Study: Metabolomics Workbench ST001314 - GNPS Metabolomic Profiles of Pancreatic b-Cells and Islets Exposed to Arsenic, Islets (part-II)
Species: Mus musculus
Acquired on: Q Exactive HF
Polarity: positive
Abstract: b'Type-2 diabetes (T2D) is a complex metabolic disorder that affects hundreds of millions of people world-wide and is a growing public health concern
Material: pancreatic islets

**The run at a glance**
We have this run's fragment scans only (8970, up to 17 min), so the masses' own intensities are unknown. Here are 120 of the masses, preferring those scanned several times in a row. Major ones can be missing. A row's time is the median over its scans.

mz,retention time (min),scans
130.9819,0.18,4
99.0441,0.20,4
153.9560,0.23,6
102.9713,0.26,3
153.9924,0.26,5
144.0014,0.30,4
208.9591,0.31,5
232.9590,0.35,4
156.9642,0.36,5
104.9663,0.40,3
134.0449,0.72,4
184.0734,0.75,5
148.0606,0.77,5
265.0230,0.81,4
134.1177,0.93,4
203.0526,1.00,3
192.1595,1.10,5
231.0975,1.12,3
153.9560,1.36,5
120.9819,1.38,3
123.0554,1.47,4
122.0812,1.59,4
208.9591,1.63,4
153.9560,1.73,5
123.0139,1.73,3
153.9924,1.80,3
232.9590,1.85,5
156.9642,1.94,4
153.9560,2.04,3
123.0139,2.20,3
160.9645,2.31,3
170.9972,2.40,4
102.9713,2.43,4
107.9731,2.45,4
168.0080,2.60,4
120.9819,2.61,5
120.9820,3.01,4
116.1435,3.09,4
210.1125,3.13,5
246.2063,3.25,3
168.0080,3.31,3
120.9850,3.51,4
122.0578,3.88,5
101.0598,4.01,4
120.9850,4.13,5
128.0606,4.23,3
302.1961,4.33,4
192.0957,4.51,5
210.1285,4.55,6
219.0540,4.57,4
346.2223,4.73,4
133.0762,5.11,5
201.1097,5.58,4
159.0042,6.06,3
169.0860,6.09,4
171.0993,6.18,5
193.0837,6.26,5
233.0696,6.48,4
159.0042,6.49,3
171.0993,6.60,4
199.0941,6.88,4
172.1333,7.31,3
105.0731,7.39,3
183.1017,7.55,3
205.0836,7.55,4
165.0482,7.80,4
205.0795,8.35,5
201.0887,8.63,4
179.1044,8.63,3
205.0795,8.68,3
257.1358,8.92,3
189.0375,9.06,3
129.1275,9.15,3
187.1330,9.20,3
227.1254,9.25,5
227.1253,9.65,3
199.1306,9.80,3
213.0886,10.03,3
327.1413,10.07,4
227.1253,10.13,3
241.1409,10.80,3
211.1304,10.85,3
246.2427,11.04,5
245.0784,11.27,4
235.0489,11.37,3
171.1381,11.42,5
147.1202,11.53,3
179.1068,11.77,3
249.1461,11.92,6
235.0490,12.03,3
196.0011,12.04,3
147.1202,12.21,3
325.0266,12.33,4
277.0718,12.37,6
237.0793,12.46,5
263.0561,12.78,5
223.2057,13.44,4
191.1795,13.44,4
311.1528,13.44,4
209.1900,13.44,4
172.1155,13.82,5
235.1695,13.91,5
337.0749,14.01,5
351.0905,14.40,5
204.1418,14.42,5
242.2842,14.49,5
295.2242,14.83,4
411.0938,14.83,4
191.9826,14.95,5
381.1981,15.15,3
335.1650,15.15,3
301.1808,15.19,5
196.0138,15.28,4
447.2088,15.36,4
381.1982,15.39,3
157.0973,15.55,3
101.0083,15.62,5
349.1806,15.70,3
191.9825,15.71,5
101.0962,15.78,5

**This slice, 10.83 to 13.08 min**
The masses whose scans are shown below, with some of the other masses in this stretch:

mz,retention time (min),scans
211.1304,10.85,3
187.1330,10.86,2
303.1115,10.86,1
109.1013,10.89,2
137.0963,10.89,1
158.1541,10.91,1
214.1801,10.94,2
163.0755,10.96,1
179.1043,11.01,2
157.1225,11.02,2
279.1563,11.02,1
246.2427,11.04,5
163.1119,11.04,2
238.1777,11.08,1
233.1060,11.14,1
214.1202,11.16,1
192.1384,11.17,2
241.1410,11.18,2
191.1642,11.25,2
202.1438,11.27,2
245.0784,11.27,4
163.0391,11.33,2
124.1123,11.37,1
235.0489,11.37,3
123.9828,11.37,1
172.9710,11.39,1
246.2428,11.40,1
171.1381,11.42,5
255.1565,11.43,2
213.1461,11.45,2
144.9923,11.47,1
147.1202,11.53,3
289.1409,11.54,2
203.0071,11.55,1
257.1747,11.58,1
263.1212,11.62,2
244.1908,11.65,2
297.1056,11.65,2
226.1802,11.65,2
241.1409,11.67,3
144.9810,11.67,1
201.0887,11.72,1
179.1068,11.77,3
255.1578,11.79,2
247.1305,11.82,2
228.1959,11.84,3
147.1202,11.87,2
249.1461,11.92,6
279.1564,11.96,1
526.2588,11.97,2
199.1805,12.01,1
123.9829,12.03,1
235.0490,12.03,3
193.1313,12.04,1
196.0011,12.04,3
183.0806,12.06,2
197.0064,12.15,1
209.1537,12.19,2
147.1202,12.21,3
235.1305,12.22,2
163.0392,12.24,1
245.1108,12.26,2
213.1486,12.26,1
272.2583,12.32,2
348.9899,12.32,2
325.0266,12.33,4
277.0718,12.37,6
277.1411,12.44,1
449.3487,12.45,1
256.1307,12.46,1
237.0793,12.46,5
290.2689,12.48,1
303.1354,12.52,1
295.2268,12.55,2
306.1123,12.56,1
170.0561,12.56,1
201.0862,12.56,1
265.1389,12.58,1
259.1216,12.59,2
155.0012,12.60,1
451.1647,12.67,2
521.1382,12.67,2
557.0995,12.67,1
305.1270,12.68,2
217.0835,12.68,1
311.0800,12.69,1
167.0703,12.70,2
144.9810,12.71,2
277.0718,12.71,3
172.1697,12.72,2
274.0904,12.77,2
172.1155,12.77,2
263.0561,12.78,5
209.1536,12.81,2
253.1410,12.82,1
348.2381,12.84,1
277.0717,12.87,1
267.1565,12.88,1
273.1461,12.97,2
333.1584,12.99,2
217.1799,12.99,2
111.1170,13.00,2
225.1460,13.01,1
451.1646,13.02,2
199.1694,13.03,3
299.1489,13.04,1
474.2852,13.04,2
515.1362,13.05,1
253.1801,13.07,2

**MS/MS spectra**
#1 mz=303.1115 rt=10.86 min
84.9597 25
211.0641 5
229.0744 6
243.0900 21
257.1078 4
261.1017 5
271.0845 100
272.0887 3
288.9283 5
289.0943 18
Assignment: Reads as calcium adduct ion (CaC12H23O6+). Confidence 0.62.

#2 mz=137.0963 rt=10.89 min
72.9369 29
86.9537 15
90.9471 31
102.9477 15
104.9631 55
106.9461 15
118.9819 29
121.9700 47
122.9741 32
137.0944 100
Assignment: Best ion formula, uncertain: C9H13O+. This spectrum alone may not be enough to confirm it.

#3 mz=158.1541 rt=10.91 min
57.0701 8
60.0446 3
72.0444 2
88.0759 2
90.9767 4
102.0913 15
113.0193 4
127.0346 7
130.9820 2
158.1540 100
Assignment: Best ion formula, uncertain: C9H20NO+. Confidence 0.67.
Assigned peaks: 158.1540 C9H20NO+ (precursor); 102.0913 C5H12NO+ loss of C4H8; 88.0759 C4H10NO+ loss of C5H10; 72.0444 C3H6NO+ loss of C6H14; 60.0446 C2H6NO+ loss of C7H14; 57.0701 C4H9+ loss of C5H11NO

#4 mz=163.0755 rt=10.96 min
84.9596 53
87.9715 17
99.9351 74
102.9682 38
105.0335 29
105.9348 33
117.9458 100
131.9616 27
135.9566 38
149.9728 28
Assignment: Likely inorganic or metal-containing ion. Confidence 0.80.

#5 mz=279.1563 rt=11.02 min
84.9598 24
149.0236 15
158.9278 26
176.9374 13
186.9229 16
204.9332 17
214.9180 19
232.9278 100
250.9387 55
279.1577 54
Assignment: Likely inorganic or metal-containing ion. Confidence 0.80.

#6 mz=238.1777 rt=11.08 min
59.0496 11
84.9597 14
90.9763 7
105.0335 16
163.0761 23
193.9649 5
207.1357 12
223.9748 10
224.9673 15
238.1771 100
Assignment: The ion is C12H25NNaO2+. Another ion of the same compound would help confirm this.

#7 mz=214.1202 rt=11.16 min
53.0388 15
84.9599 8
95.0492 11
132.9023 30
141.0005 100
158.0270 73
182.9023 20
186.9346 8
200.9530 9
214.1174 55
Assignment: No annotation.

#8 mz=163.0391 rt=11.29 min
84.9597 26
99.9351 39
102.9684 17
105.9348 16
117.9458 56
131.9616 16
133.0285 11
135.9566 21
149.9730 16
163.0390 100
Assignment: Likely inorganic or metal-containing ion. Confidence 0.80.

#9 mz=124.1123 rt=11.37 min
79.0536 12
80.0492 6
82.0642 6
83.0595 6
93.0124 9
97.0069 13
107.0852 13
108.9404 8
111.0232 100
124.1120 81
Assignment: Best ion formula, uncertain: C8H14N+.

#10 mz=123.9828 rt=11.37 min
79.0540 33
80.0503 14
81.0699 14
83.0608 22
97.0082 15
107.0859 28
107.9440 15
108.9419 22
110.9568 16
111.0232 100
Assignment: Unassigned.

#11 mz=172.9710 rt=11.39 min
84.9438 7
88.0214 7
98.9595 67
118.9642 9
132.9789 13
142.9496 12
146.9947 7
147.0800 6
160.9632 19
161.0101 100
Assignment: Likely inorganic or metal-containing ion. Confidence 0.80.

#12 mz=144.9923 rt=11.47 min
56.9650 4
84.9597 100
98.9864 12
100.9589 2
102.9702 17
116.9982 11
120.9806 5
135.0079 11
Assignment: Likely inorganic or metal-containing ion. Confidence 0.80.

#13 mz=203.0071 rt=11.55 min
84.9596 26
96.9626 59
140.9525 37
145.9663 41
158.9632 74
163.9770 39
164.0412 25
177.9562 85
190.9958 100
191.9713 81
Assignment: Likely inorganic or metal-containing ion. Confidence 0.80.

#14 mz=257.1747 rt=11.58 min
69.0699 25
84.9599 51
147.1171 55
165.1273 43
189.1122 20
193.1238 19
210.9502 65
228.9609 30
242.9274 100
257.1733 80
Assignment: Mass differences fit C5H8 to 189.1122.

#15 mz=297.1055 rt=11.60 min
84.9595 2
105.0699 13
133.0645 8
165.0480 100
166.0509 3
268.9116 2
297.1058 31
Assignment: Best ion formula, uncertain: C17H17N2OS+. Confidence 0.89.
Assigned peaks: 297.1058 C17H17N2OS+ (precursor); 165.0480 C8H9N2S+ loss of C9H8O; 133.0645 C9H9O+ loss of C8H8N2S; 105.0699 C8H9+ loss of C9H8N2OS

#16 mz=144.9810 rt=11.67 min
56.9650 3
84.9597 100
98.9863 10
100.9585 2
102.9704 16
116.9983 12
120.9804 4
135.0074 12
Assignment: Likely inorganic or metal-containing ion. Confidence 0.80.

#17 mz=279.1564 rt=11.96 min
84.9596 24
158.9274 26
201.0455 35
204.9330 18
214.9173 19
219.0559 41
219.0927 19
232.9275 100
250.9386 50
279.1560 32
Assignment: Likely inorganic or metal-containing ion. Confidence 0.80.

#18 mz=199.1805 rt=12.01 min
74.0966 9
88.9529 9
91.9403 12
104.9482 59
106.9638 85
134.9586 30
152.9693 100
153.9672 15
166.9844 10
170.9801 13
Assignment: Likely inorganic or metal-containing ion. Confidence 0.80.

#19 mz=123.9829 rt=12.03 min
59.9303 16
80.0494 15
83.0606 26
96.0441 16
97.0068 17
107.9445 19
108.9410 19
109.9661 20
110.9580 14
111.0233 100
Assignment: Not annotated.

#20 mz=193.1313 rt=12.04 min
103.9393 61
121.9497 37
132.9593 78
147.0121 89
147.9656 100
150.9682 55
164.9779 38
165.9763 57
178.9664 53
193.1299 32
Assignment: Likely inorganic or metal-containing ion. Confidence 0.80.

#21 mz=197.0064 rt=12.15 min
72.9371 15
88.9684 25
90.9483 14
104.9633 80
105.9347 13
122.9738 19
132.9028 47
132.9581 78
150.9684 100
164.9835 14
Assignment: Likely inorganic or metal-containing ion. Confidence 0.80.

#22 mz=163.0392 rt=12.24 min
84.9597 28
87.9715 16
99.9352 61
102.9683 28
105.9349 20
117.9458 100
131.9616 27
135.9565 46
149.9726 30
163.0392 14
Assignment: Likely inorganic or metal-containing ion. Confidence 0.80.

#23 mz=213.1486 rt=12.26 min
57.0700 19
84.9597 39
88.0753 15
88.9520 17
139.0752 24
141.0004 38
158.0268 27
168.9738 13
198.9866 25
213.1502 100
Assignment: Unknown.

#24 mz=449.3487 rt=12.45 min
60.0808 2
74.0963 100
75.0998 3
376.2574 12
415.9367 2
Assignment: Candidate ion formulas, none certain: C25H45N4O3+ 0.12.

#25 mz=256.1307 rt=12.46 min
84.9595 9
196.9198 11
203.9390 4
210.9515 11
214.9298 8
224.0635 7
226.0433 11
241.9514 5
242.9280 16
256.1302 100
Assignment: Unknown.

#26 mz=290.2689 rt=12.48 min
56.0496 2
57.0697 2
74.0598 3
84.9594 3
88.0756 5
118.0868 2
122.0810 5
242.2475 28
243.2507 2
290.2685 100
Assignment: Ion C16H36NO3+, likely [M+H]+ of C16H35NO3; structure open. Confidence 0.89. Likely class: Organonitrogen compounds.
Possible structures for C16H35NO3 [M+H]+ (probability): N,N-bis(2-hydroxyethyl)dodecan-1-amine oxide, CCCCCCCCCCCC[N+]([O-])(CCO)CCO: 0.49; something else: 0.51
Assigned peaks: 290.2685 C16H36NO3+ (precursor); 242.2475 C15H32NO+ loss of CH4O2; 122.0810 C4H12NO3+ loss of C12H24; 118.0868 C5H12NO2+ loss of C11H24O; 88.0756 C4H10NO+; 74.0598 C3H8NO+; 57.0697 C4H9+; 56.0496 C3H6N+

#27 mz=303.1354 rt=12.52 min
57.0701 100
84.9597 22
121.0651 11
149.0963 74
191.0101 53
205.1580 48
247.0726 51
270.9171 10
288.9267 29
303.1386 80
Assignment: Candidate ion formulas, none certain: C14H24O5P+ 0.22. Mass differences fit C4H8 to 247.0726, H3PO4 to 205.1580.

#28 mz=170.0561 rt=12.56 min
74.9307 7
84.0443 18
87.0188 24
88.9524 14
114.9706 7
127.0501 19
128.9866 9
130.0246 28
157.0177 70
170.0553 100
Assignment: Best ion formula, uncertain: C6H8N3O3+. This spectrum alone may not be enough to confirm it.

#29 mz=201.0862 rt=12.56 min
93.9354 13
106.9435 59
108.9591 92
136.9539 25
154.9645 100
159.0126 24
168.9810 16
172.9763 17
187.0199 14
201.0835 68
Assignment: No annotation.

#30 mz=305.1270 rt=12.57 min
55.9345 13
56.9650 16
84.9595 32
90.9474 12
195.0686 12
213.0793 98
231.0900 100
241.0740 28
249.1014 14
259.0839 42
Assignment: Mass differences fit C2H6O to 259.0839.

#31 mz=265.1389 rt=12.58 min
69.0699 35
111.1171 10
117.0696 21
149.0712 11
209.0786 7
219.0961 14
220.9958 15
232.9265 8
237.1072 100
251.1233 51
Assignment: Candidate ion formulas, none certain: C10H21N2O6+ 0.24. Mass differences fit C2H4 to 237.1072, C2H6O to 219.0961.

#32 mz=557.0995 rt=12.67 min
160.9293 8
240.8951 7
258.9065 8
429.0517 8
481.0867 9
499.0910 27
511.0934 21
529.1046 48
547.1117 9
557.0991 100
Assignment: Mass differences fit CO to 529.1046, CH2O2 to 511.0934.

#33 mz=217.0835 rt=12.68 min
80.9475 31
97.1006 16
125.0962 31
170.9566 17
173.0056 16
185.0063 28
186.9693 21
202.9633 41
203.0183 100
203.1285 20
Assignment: The ion is C11H14NaO3+. Another ion of the same compound would help confirm this.

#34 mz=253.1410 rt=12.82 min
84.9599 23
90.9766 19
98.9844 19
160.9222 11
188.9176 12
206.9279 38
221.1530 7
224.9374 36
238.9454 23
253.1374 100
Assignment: Likely inorganic or metal-containing ion. Confidence 0.80.

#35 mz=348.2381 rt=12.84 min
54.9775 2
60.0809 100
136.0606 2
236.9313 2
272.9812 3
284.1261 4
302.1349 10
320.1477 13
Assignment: Best ion formula, uncertain: C17H34NO6+. Confidence 0.66.
Assigned peaks: 60.0809 C3H10N+

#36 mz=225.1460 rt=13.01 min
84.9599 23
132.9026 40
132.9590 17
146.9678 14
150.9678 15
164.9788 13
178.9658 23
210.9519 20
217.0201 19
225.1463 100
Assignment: No annotation.

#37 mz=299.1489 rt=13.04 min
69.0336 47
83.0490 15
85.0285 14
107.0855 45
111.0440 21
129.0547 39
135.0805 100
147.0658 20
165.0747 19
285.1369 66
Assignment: Ion C15H23O6+, likely [M+H]+ of C15H22O6; structure open. Confidence 0.89.
Assigned peaks: 165.0747 C6H13O5+ loss of C9H10O; 147.0658 C6H11O4+ loss of C9H12O2; 135.0805 C9H11O+ loss of C6H12O5; 129.0547 C6H9O3+ loss of C9H14O3; 111.0440 C6H7O2+ loss of C9H16O4; 107.0855 C8H11+ loss of C7H12O6; 85.0285 C4H5O2+; 83.0490 C5H7O+; 69.0336 C4H5O+

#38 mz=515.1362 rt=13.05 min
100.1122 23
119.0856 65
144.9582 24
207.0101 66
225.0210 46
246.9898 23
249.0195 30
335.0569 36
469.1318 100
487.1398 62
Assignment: Mass differences fit CO to 487.1398.

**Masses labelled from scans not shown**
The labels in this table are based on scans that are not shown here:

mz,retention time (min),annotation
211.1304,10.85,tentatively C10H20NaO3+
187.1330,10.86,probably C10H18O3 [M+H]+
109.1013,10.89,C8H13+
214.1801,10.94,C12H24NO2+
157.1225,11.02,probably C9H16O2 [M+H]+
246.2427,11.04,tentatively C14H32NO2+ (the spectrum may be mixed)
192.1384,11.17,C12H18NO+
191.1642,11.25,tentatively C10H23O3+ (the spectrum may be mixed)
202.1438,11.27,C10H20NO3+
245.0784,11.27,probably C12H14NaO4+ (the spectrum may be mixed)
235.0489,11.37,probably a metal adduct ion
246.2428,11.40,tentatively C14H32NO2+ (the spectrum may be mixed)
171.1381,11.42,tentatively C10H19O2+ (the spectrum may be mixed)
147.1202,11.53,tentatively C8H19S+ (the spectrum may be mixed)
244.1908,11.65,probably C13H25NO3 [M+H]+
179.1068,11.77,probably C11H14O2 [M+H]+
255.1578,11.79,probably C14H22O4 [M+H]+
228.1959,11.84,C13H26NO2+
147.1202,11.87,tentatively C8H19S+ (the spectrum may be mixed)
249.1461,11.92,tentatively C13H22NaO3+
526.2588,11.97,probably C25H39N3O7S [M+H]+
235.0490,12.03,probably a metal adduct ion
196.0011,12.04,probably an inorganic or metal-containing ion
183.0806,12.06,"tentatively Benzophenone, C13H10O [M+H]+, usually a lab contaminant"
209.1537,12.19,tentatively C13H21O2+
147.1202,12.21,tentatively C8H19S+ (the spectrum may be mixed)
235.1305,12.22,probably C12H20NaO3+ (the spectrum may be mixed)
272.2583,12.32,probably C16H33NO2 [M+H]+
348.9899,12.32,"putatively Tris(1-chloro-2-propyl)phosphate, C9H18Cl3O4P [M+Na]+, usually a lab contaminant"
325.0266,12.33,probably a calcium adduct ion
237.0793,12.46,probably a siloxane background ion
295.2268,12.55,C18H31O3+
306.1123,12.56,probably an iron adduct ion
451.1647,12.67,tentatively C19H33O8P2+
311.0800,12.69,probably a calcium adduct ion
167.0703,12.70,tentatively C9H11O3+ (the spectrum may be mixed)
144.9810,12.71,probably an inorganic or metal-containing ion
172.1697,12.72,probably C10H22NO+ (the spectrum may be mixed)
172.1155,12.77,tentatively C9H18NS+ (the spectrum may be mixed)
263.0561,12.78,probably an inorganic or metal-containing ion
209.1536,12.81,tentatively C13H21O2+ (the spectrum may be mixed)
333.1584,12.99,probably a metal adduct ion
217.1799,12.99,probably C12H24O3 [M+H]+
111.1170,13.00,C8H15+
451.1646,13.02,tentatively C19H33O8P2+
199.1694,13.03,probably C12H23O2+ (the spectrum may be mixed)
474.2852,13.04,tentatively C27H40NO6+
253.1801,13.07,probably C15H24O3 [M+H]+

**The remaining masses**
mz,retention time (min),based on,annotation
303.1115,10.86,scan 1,probably a calcium adduct ion
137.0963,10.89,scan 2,tentatively C9H13O+
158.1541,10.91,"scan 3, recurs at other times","tentatively C9H20NO+ (perhaps background, or a peak's tail)"
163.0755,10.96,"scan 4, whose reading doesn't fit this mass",no label
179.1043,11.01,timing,probably [M+Na]+ of the molecule that gives 157.1225 (C9H16O2)
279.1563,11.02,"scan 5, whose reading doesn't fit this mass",no label
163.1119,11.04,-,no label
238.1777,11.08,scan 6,probably C12H25NNaO2+
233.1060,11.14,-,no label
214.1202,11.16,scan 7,no label
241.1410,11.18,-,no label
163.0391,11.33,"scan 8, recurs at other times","probably an inorganic or metal-containing ion (perhaps background, or a peak's tail)"
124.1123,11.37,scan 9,tentatively C8H14N+
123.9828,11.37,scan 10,no label
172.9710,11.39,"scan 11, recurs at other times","probably an inorganic or metal-containing ion (perhaps background, or a peak's tail)"
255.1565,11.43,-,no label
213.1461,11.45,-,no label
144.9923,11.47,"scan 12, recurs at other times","probably an inorganic or metal-containing ion (perhaps background, or a peak's tail)"
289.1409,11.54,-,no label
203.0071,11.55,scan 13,probably an inorganic or metal-containing ion
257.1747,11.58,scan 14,no label
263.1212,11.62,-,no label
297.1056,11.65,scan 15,tentatively C17H17N2OS+
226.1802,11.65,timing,probably [M+H-H2O]+ of the molecule that gives 244.1908 (C13H25NO3)
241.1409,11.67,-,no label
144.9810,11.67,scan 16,probably an inorganic or metal-containing ion
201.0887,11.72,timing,probably [M+Na]+ of the molecule that gives 179.1068 (C11H14O2)
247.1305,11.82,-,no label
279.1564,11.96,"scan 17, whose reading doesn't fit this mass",no label
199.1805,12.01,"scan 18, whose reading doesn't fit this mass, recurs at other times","no label (perhaps background, or a peak's tail)"
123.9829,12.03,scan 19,no label
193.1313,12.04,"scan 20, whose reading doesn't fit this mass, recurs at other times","no label (perhaps background, or a peak's tail)"
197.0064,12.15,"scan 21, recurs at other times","probably an inorganic or metal-containing ion (perhaps background, or a peak's tail)"
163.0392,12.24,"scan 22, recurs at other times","probably an inorganic or metal-containing ion (perhaps background, or a peak's tail)"
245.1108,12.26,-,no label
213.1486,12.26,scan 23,no label
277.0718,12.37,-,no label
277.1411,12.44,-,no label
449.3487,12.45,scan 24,no label
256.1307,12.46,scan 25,no label
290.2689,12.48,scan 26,probably C16H35NO3 [M+H]+
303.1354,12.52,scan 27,no label
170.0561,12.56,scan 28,tentatively C6H8N3O3+
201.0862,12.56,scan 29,no label
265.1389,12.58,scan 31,no label
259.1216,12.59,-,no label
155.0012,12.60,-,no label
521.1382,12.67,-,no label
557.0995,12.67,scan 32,no label
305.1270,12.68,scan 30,no label
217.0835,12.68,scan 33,probably C11H14NaO3+
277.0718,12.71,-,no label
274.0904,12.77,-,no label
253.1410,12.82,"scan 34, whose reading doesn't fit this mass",no label
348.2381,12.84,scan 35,tentatively C17H34NO6+
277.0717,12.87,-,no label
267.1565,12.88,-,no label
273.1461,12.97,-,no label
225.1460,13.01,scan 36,no label
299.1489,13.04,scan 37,probably C15H22O6 [M+H]+
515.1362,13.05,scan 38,no label

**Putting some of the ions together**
- At 11.02 min, 2 masses probably come from one molecule, C9H16O2: 157.1225 [M+H]+ and 179.1043 [M+Na]+.
- At 11.65 min, 2 masses probably come from one molecule, C13H25NO3: 244.1908 [M+H]+ and 226.1802 [M+H-H2O]+.
- At 11.77 min, 2 masses probably come from one molecule, C11H14O2: 179.1068 [M+H]+ and 201.0887 [M+Na]+.